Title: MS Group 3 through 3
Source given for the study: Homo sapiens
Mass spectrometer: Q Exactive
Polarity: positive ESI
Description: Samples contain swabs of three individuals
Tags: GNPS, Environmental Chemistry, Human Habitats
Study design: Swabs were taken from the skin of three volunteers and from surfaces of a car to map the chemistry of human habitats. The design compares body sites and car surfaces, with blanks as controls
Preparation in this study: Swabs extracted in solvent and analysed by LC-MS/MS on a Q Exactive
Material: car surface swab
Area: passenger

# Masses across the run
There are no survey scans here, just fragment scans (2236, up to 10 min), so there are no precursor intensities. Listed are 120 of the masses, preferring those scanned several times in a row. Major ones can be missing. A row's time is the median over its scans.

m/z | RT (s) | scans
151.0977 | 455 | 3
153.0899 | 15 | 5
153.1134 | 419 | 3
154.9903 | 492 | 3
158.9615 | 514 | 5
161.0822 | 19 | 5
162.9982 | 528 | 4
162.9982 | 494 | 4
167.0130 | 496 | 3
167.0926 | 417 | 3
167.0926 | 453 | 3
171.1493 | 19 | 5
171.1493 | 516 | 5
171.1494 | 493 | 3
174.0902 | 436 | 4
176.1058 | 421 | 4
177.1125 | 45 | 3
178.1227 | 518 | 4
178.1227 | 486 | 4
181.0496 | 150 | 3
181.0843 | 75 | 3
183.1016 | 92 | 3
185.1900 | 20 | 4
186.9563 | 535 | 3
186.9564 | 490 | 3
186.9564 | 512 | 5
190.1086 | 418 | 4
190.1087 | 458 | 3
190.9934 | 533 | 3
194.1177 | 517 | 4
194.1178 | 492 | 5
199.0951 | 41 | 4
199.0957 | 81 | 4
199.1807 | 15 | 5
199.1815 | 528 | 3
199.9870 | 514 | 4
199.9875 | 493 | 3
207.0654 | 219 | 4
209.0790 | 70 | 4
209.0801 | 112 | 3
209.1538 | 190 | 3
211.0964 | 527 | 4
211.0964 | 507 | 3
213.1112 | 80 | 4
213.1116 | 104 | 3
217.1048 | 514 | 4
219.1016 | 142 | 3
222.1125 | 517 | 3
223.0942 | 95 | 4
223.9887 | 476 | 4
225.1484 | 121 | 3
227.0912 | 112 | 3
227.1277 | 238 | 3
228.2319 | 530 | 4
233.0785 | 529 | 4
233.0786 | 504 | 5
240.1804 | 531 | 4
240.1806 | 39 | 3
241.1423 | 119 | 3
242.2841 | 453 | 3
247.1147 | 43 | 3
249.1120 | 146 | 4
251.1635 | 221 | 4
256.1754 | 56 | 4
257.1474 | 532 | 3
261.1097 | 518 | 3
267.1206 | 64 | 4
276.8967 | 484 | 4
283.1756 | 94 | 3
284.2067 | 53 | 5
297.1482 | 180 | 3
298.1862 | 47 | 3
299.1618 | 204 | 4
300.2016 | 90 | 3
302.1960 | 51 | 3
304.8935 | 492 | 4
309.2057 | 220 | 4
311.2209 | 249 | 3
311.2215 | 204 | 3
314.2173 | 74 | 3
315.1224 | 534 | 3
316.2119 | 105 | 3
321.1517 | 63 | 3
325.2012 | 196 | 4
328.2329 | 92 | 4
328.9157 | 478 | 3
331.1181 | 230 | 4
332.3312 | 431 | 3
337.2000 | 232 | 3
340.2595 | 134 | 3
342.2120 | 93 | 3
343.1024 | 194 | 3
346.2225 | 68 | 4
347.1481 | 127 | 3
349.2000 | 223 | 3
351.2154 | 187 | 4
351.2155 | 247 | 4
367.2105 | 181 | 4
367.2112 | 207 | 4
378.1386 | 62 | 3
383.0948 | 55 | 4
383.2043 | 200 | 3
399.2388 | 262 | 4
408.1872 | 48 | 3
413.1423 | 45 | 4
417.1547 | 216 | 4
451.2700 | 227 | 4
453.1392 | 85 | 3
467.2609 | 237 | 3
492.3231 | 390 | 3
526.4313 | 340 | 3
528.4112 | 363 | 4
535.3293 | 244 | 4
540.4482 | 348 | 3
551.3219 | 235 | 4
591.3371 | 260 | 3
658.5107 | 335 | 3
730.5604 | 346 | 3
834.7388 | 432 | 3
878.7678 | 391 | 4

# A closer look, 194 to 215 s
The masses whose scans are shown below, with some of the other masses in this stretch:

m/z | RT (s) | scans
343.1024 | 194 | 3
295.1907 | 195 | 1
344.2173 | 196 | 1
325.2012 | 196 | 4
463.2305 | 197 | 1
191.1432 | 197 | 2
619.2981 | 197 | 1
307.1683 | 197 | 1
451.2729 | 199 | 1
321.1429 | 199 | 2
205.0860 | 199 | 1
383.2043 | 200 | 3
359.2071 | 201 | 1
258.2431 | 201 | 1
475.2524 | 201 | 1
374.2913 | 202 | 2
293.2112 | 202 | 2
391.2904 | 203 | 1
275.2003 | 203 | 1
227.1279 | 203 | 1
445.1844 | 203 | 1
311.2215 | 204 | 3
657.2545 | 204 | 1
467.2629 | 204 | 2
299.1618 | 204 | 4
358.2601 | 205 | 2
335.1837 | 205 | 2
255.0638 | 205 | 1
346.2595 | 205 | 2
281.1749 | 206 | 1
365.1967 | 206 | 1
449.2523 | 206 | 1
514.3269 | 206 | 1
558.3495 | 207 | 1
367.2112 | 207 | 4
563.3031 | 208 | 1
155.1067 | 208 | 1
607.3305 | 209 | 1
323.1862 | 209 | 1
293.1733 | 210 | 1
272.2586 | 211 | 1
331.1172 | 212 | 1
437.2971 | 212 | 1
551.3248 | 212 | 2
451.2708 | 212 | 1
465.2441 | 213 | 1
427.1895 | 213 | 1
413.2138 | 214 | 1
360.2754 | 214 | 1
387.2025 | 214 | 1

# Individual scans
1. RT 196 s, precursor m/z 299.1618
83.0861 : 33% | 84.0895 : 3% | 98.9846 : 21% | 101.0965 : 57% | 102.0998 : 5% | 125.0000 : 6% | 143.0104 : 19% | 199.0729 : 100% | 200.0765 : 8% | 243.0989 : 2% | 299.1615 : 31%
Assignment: [M+H]+ of C12H27O6P. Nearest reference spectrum Bis(2-butoxyethyl) hydrogen phosphate, CCCCOCCOP(=O)(O)OCCOCCCC; the fit is partial, so an isomer is as likely.
Peak formulas, by exact mass: 83.0861: C6H11+ | 98.9846: H4O4P+ | 101.0965: C6H13O+ | 143.0104: C2H8O5P+ | 199.0729: C6H16O5P+ | 243.0989: C8H20O6P+ | 299.1615: precursor

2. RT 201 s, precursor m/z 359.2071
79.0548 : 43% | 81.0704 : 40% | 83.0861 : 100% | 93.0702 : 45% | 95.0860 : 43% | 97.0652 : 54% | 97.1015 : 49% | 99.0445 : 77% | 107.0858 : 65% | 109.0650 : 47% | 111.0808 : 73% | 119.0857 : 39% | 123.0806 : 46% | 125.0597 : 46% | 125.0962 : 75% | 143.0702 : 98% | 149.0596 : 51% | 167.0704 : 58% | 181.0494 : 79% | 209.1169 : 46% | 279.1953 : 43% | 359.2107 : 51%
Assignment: Small ions: 143.0702 C7H11O3+, 125.0962 C8H13O+, 125.0597 C7H9O2+, 123.0806 C8H11O+, 119.0857 C9H11+, 111.0808 C7H11O+, 109.0650 C7H9O+, 107.0858 C8H11+, 99.0445 C5H7O2+, 97.1015 C7H13+, 97.0652 C6H9O+, 95.0860 C7H11+, 93.0702 C7H9+, 83.0861 C6H11+, 81.0704 C6H9+, 79.0548 C6H7+.

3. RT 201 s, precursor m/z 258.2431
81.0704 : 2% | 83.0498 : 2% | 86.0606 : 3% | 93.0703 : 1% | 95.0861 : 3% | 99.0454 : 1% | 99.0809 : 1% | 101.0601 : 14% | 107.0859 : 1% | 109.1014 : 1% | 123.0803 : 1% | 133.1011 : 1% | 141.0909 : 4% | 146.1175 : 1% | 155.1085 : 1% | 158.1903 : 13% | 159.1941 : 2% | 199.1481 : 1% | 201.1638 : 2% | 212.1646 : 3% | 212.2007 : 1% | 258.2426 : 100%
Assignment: Ion C15H32NO2+, likely [M+H]+ of C15H31NO2; structure open. Confidence 0.81.
Peak formulas, by exact mass: 81.0704: C6H9+ | 83.0498: C5H7O+ | 86.0606: C4H8NO+ | 93.0703: C7H9+ | 95.0861: C7H11+ | 99.0809: C6H11O+ | 101.0601: C5H9O2+ | 107.0859: C8H11+ | 109.1014: C8H13+ | 123.0803: C8H11O+ | 141.0909: C8H13O2+ | 146.1175: C7H16NO2+ | 158.1903: C10H24N+ | 212.2007: C13H26NO+ | 258.2426: precursor

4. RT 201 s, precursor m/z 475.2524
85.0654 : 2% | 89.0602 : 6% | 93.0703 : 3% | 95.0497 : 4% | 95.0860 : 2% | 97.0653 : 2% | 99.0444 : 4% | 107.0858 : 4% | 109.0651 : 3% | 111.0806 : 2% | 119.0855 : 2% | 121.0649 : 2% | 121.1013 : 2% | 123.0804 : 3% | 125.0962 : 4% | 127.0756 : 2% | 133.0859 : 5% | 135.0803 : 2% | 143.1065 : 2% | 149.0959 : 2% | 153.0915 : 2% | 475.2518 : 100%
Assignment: Candidate ion formulas, none certain: C23H39O10+ 0.50. Assuming C23H39O10+: assigned ions: 153.0915 C9H13O2+, 149.0959 C10H13O+, 143.1065 C8H15O2+, 135.0803 C9H11O+, 127.0756 C7H11O2+, 125.0962 C8H13O+, 123.0804 C8H11O+, 121.1013 C9H13+, 121.0649 C8H9O+, 119.0855 C9H11+, 111.0806 C7H11O+, 109.0651 C7H9O+, 107.0858 C8H11+, 99.0444 C5H7O2+, 97.0653 C6H9O+, 95.0860 C7H11+, 95.0497 C6H7O+, 93.0703 C7H9+, 89.0602 C4H9O2+, 85.0654 C5H9O+.

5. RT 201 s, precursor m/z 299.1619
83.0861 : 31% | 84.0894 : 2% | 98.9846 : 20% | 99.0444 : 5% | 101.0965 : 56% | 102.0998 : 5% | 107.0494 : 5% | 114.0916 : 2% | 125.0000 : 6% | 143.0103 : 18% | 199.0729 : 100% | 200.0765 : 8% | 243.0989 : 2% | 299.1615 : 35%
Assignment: Tentative: Bis(2-butoxyethyl) hydrogen phosphate (C12H27O6P, [M+H]+), CCCCOCCOP(=O)(O)OCCOCCCC, or a close isomer.
Peak formulas, by exact mass: 83.0861: C6H11+ | 98.9846: H4O4P+ | 101.0965: C6H13O+ | 143.0103: C2H8O5P+ | 199.0729: C6H16O5P+ | 243.0989: C8H20O6P+ | 299.1615: precursor

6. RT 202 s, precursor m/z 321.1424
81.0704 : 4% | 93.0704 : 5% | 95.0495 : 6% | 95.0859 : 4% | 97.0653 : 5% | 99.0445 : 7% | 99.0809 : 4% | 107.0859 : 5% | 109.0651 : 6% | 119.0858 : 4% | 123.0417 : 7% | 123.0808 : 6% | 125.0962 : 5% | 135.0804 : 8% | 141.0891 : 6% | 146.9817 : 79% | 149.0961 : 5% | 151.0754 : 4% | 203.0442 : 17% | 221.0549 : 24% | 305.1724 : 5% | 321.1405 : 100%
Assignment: Small ions: 149.0961 C10H13O+, 135.0804 C9H11O+, 125.0962 C8H13O+, 123.0808 C8H11O+, 119.0858 C9H11+, 109.0651 C7H9O+, 107.0859 C8H11+, 99.0445 C5H7O2+, 97.0653 C6H9O+, 95.0859 C7H11+, 95.0495 C6H7O+, 93.0704 C7H9+, 81.0704 C6H9+.

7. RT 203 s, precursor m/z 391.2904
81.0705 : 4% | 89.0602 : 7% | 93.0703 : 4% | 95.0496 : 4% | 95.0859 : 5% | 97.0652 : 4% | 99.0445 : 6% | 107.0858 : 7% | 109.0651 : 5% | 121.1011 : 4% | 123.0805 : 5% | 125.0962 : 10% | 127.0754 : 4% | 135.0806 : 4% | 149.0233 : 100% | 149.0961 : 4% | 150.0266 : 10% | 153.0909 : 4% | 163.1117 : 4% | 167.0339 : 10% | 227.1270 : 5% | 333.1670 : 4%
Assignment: Small ions: 125.0962 C8H13O+, 123.0805 C8H11O+, 109.0651 C7H9O+, 107.0858 C8H11+, 99.0445 C5H7O2+, 89.0602 C4H9O2+.

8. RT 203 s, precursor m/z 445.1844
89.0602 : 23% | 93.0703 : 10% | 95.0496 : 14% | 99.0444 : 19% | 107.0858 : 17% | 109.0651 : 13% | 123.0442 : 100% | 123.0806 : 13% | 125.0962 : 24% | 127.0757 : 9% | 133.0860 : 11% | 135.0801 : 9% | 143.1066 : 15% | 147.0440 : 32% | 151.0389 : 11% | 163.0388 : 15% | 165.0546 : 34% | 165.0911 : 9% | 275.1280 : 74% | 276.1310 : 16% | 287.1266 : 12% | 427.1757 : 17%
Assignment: Precursor loses H2O to 427.1757. Candidate ion formulas, none certain: C24H29O8+ 0.85; C18H30N4O7P+ 0.10. Assuming C24H29O8+: fragments: 427.1757 C24H27O7+, 275.1280 C16H19O4+, 165.0911 C10H13O2+, 165.0546 C9H9O3+, 163.0388 C9H7O3+, 151.0389 C8H7O3+, 147.0440 C9H7O2+, 143.1066 C8H15O2+, 135.0801 C9H11O+, 127.0757 C7H11O2+, 125.0962 C8H13O+, 123.0806 C8H11O+, 123.0442 C7H7O2+, 109.0651 C7H9O+, 107.0858 C8H11+, 99.0444 C5H7O2+, 95.0496 C6H7O+, 93.0703 C7H9+, 89.0602 C4H9O2+.

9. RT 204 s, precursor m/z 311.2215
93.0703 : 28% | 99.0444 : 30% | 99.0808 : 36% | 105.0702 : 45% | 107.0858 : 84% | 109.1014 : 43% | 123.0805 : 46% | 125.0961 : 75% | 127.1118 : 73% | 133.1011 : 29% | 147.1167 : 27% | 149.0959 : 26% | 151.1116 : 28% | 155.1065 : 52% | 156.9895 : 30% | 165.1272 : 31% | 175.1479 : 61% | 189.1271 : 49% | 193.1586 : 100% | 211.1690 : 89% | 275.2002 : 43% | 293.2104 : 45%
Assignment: Ion formula C18H31O4+; adduct and structure open. Confidence 1.00.
Peak formulas, by exact mass: 93.0703: C7H9+ | 99.0444: C5H7O2+ | 99.0808: C6H11O+ | 105.0702: C8H9+ | 107.0858: C8H11+ | 109.1014: C8H13+ | 123.0805: C8H11O+ | 125.0961: C8H13O+ | 127.1118: C8H15O+ | 147.1167: C11H15+ | 149.0959: C10H13O+ | 151.1116: C10H15O+ | 155.1065: C9H15O2+ | 165.1272: C11H17O+ | 175.1479: C13H19+ | 193.1586: C13H21O+ | 211.1690: C13H23O2+ | 275.2002: C18H27O2+ | 293.2104: C18H29O3+

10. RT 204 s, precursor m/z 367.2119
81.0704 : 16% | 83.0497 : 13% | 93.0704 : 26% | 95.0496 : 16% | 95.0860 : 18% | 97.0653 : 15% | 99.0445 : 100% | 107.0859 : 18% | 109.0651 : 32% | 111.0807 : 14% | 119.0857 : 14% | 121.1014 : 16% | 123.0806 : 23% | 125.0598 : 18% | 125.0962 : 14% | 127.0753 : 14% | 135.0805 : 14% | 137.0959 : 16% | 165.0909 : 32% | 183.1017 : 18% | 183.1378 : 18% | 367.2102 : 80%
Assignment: Best ion formula, uncertain: C20H31O6+. Confidence 0.67.
Peak formulas, by exact mass: 81.0704: C6H9+ | 83.0497: C5H7O+ | 93.0704: C7H9+ | 95.0496: C6H7O+ | 95.0860: C7H11+ | 97.0653: C6H9O+ | 99.0445: C5H7O2+ | 107.0859: C8H11+ | 109.0651: C7H9O+ | 111.0807: C7H11O+ | 119.0857: C9H11+ | 121.1014: C9H13+ | 123.0806: C8H11O+ | 125.0598: C7H9O2+ | 125.0962: C8H13O+ | 127.0753: C7H11O2+ | 135.0805: C9H11O+ | 137.0959: C9H13O+ | 165.0909: C10H13O2+ | 183.1017: C10H15O3+ | 183.1378: C11H19O2+ | 367.2102: precursor

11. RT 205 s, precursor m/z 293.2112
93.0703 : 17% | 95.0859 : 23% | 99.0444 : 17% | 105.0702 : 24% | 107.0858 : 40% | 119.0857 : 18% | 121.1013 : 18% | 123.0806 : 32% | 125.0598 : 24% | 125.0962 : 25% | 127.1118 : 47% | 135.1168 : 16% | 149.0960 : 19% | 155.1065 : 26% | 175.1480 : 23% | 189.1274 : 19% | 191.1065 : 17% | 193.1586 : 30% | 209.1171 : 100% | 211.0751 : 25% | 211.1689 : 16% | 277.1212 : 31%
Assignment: Ion formula C18H29O3+; adduct and structure open. Confidence 0.99.
Peak formulas, by exact mass: 93.0703: C7H9+ | 95.0859: C7H11+ | 99.0444: C5H7O2+ | 105.0702: C8H9+ | 107.0858: C8H11+ | 119.0857: C9H11+ | 121.1013: C9H13+ | 123.0806: C8H11O+ | 125.0598: C7H9O2+ | 125.0962: C8H13O+ | 127.1118: C8H15O+ | 135.1168: C10H15+ | 149.0960: C10H13O+ | 155.1065: C9H15O2+ | 175.1480: C13H19+ | 189.1274: C13H17O+ | 191.1065: C12H15O2+ | 193.1586: C13H21O+ | 209.1171: C12H17O3+ | 211.1689: C13H23O2+

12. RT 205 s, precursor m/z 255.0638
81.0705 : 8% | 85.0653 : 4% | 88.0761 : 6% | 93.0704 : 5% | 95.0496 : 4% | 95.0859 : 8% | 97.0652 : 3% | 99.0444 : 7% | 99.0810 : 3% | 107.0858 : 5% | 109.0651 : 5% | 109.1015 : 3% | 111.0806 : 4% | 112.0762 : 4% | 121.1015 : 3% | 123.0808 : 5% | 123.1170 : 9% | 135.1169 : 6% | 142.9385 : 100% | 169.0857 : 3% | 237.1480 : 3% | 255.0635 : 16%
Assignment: Small ions: 99.0444 C5H7O2+, 95.0859 C7H11+, 93.0704 C7H9+, 88.0761 C4H10NO+, 81.0705 C6H9+.

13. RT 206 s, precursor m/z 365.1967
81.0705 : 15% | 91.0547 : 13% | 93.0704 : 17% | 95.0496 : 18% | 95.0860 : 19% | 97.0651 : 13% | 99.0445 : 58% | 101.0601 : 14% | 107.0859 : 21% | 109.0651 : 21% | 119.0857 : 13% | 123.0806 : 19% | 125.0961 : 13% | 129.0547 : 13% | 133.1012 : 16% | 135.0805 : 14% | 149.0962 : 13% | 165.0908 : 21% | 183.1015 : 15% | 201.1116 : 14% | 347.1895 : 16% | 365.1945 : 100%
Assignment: Candidate ion formulas, none certain: C20H29O6+ 0.89. Top candidate: [M+H]+ of C20H28O6. Assuming C20H29O6+: fragment formulas: 201.1116 C10H17O4+, 183.1015 C10H15O3+, 165.0908 C10H13O2+, 149.0962 C10H13O+, 135.0805 C9H11O+, 129.0547 C6H9O3+, 125.0961 C8H13O+, 123.0806 C8H11O+, 119.0857 C9H11+, 109.0651 C7H9O+, 107.0859 C8H11+, 101.0601 C5H9O2+, 99.0445 C5H7O2+, 97.0651 C6H9O+, 95.0860 C7H11+, 95.0496 C6H7O+, 93.0704 C7H9+, 91.0547 C7H7+, 81.0705 C6H9+. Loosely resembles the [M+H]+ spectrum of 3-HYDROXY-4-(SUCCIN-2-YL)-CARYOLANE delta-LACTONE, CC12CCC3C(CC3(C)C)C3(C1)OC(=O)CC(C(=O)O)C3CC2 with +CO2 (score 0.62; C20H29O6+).

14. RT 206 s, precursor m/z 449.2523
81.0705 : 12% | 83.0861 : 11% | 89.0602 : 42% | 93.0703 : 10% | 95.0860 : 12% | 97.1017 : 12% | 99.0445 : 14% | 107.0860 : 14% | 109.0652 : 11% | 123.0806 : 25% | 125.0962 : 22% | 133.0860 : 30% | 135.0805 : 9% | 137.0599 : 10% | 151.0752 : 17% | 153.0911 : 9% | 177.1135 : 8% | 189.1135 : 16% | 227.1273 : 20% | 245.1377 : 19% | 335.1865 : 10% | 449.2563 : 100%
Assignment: Candidate ion formulas, none certain: C25H37O7+ 0.88. Top candidate: [M+H]+ of C25H36O7. Assuming C25H37O7+: fragments: 335.1865 C19H27O5+, 245.1377 C12H21O5+, 227.1273 C12H19O4+, 153.0911 C9H13O2+, 151.0752 C9H11O2+, 137.0599 C8H9O2+, 135.0805 C9H11O+, 125.0962 C8H13O+, 123.0806 C8H11O+, 109.0652 C7H9O+, 107.0860 C8H11+, 99.0445 C5H7O2+, 97.1017 C7H13+, 95.0860 C7H11+, 93.0703 C7H9+, 83.0861 C6H11+, 81.0705 C6H9+.

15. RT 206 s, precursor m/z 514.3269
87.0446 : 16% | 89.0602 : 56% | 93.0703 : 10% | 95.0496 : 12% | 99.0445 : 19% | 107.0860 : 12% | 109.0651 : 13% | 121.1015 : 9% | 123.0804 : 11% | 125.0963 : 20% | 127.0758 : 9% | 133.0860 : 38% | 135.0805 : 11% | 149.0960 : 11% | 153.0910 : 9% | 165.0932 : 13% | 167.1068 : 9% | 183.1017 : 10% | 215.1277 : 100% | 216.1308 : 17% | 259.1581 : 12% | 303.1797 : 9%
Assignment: Small ions: 149.0960 C10H13O+, 135.0805 C9H11O+, 127.0758 C7H11O2+, 125.0963 C8H13O+, 123.0804 C8H11O+, 121.1015 C9H13+, 109.0651 C7H9O+, 107.0860 C8H11+, 99.0445 C5H7O2+, 95.0496 C6H7O+, 93.0703 C7H9+, 89.0602 C4H9O2+, 87.0446 C4H7O2+.

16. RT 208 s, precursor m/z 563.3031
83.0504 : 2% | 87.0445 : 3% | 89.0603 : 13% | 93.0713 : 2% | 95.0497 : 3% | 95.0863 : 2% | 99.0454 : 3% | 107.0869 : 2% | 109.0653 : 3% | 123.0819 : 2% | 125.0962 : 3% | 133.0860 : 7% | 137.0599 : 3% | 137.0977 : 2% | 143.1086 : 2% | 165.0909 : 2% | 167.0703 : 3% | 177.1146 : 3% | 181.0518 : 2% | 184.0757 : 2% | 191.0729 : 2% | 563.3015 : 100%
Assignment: Best ion formula, uncertain: C25H48NaO12+. This ion alone may not settle the call.

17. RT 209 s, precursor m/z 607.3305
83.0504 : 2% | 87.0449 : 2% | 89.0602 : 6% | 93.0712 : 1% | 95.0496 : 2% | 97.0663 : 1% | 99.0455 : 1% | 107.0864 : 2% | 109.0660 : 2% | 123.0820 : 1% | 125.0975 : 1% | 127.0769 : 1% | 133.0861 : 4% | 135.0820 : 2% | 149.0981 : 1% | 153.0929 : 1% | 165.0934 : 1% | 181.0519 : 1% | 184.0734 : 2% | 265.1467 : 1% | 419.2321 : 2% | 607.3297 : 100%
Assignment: Small ions: 95.0496 C6H7O+, 89.0602 C4H9O2+, 87.0449 C4H7O2+.

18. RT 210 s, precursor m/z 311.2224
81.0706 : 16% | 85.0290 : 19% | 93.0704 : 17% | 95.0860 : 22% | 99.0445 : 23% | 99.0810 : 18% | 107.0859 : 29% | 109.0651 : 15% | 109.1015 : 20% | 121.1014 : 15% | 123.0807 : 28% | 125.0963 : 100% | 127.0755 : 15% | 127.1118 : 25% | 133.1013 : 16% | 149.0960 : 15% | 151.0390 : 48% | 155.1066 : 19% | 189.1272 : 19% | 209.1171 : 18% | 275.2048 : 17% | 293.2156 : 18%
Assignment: Ion formula C18H31O4+; adduct and structure open. Confidence 1.00.
Peak formulas, by exact mass: 81.0706: C6H9+ | 85.0290: C4H5O2+ | 93.0704: C7H9+ | 95.0860: C7H11+ | 99.0445: C5H7O2+ | 99.0810: C6H11O+ | 107.0859: C8H11+ | 109.0651: C7H9O+ | 109.1015: C8H13+ | 121.1014: C9H13+ | 123.0807: C8H11O+ | 125.0963: C8H13O+ | 127.0755: C7H11O2+ | 127.1118: C8H15O+ | 149.0960: C10H13O+ | 151.0390: C8H7O3+ | 155.1066: C9H15O2+ | 209.1171: C12H17O3+

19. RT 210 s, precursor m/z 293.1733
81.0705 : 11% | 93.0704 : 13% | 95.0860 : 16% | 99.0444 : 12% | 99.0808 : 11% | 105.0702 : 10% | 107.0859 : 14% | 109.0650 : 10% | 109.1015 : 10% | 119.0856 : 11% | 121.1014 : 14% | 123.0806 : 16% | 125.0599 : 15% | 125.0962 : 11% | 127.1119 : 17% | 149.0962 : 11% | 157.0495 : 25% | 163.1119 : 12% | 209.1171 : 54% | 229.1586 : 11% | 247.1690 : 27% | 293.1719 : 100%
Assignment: Precursor loses CH2O2 to 247.1690, CH2O2 + H2O to 229.1586. Candidate ion formulas, none certain: C17H25O4+ 0.68. Assuming C17H25O4+: fragment formulas: 247.1690 C16H23O2+, 229.1586 C16H21O+, 209.1171 C12H17O3+, 163.1119 C11H15O+, 157.0495 C7H9O4+, 149.0962 C10H13O+, 127.1119 C8H15O+, 125.0962 C8H13O+, 125.0599 C7H9O2+, 123.0806 C8H11O+, 121.1014 C9H13+, 119.0856 C9H11+, 109.1015 C8H13+, 109.0650 C7H9O+, 107.0859 C8H11+, 105.0702 C8H9+, 99.0808 C6H11O+, 99.0444 C5H7O2+, 95.0860 C7H11+, 93.0704 C7H9+, 81.0705 C6H9+.

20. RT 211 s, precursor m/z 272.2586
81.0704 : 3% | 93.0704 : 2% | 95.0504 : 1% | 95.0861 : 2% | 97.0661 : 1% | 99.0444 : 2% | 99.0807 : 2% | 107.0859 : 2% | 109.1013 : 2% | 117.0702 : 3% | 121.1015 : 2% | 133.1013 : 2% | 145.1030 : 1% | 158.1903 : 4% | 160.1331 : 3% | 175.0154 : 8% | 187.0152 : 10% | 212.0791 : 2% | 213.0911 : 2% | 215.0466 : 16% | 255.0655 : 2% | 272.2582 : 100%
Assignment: Ion C16H34NO2+, likely [M]+ of C16H34NO2; structure open.

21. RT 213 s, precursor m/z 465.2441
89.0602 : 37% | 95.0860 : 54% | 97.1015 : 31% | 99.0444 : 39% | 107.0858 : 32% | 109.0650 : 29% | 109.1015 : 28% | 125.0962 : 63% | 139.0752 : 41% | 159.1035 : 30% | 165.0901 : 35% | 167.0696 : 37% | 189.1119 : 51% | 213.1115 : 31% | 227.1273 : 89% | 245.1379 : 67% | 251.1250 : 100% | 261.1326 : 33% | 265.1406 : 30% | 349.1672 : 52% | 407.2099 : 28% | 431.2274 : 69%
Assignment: Small ions: 125.0962 C8H13O+, 109.1015 C8H13+, 109.0650 C7H9O+, 107.0858 C8H11+, 99.0444 C5H7O2+, 97.1015 C7H13+, 95.0860 C7H11+, 89.0602 C4H9O2+.

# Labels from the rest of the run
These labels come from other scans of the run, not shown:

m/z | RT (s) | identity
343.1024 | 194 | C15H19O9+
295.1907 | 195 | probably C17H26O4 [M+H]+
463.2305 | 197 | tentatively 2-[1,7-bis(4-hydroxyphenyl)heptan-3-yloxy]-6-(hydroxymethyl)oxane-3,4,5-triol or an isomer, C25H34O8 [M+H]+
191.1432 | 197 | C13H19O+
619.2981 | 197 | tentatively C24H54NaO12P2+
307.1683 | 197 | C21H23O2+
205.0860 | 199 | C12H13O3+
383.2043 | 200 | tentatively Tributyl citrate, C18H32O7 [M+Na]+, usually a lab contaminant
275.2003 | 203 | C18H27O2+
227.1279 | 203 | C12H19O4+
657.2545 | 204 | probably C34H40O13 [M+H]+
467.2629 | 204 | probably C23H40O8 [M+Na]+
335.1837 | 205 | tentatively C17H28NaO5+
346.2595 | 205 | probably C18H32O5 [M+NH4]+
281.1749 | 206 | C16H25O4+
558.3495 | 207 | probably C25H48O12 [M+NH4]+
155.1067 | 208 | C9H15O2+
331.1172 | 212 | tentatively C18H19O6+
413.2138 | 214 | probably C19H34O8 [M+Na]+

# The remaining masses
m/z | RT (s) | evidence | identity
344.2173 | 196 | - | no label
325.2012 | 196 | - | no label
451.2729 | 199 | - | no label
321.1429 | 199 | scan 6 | no label
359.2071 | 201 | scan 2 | no label
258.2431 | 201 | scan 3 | probably C15H31NO2 [M+H]+
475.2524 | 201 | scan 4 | no label
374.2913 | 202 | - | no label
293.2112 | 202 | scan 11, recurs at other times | C18H29O3+ (perhaps background, or a peak's tail)
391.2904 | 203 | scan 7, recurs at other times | no label (perhaps background, or a peak's tail)
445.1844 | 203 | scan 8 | no label
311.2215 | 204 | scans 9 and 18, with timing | probably [M+H-H2O]+ of the molecule that gives 346.2595 (C18H32O5)
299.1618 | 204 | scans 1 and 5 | tentatively Bis(2-butoxyethyl) hydrogen phosphate or an isomer, C12H27O6P [M+H]+, usually a lab contaminant
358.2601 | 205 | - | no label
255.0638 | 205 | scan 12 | no label
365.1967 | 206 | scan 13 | no label
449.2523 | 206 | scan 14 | no label
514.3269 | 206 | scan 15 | no label
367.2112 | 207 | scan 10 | tentatively C20H31O6+
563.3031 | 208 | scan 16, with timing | probably [M+Na]+ of the molecule that gives 558.3495 (C25H48O12)
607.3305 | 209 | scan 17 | no label
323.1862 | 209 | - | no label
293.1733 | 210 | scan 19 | no label
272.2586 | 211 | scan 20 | probably C16H34NO2 [M]+
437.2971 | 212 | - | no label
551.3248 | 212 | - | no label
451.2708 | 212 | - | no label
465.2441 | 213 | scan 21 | no label
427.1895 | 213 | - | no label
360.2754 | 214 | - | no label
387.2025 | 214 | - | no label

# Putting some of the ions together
- At 205 s, 2 masses probably come from one molecule, C18H32O5: 346.2595 [M+NH4]+ and 311.2215 [M+H-H2O]+.
- At 207 s, 2 masses probably come from one molecule, C25H48O12: 558.3495 [M+NH4]+ and 563.3031 [M+Na]+.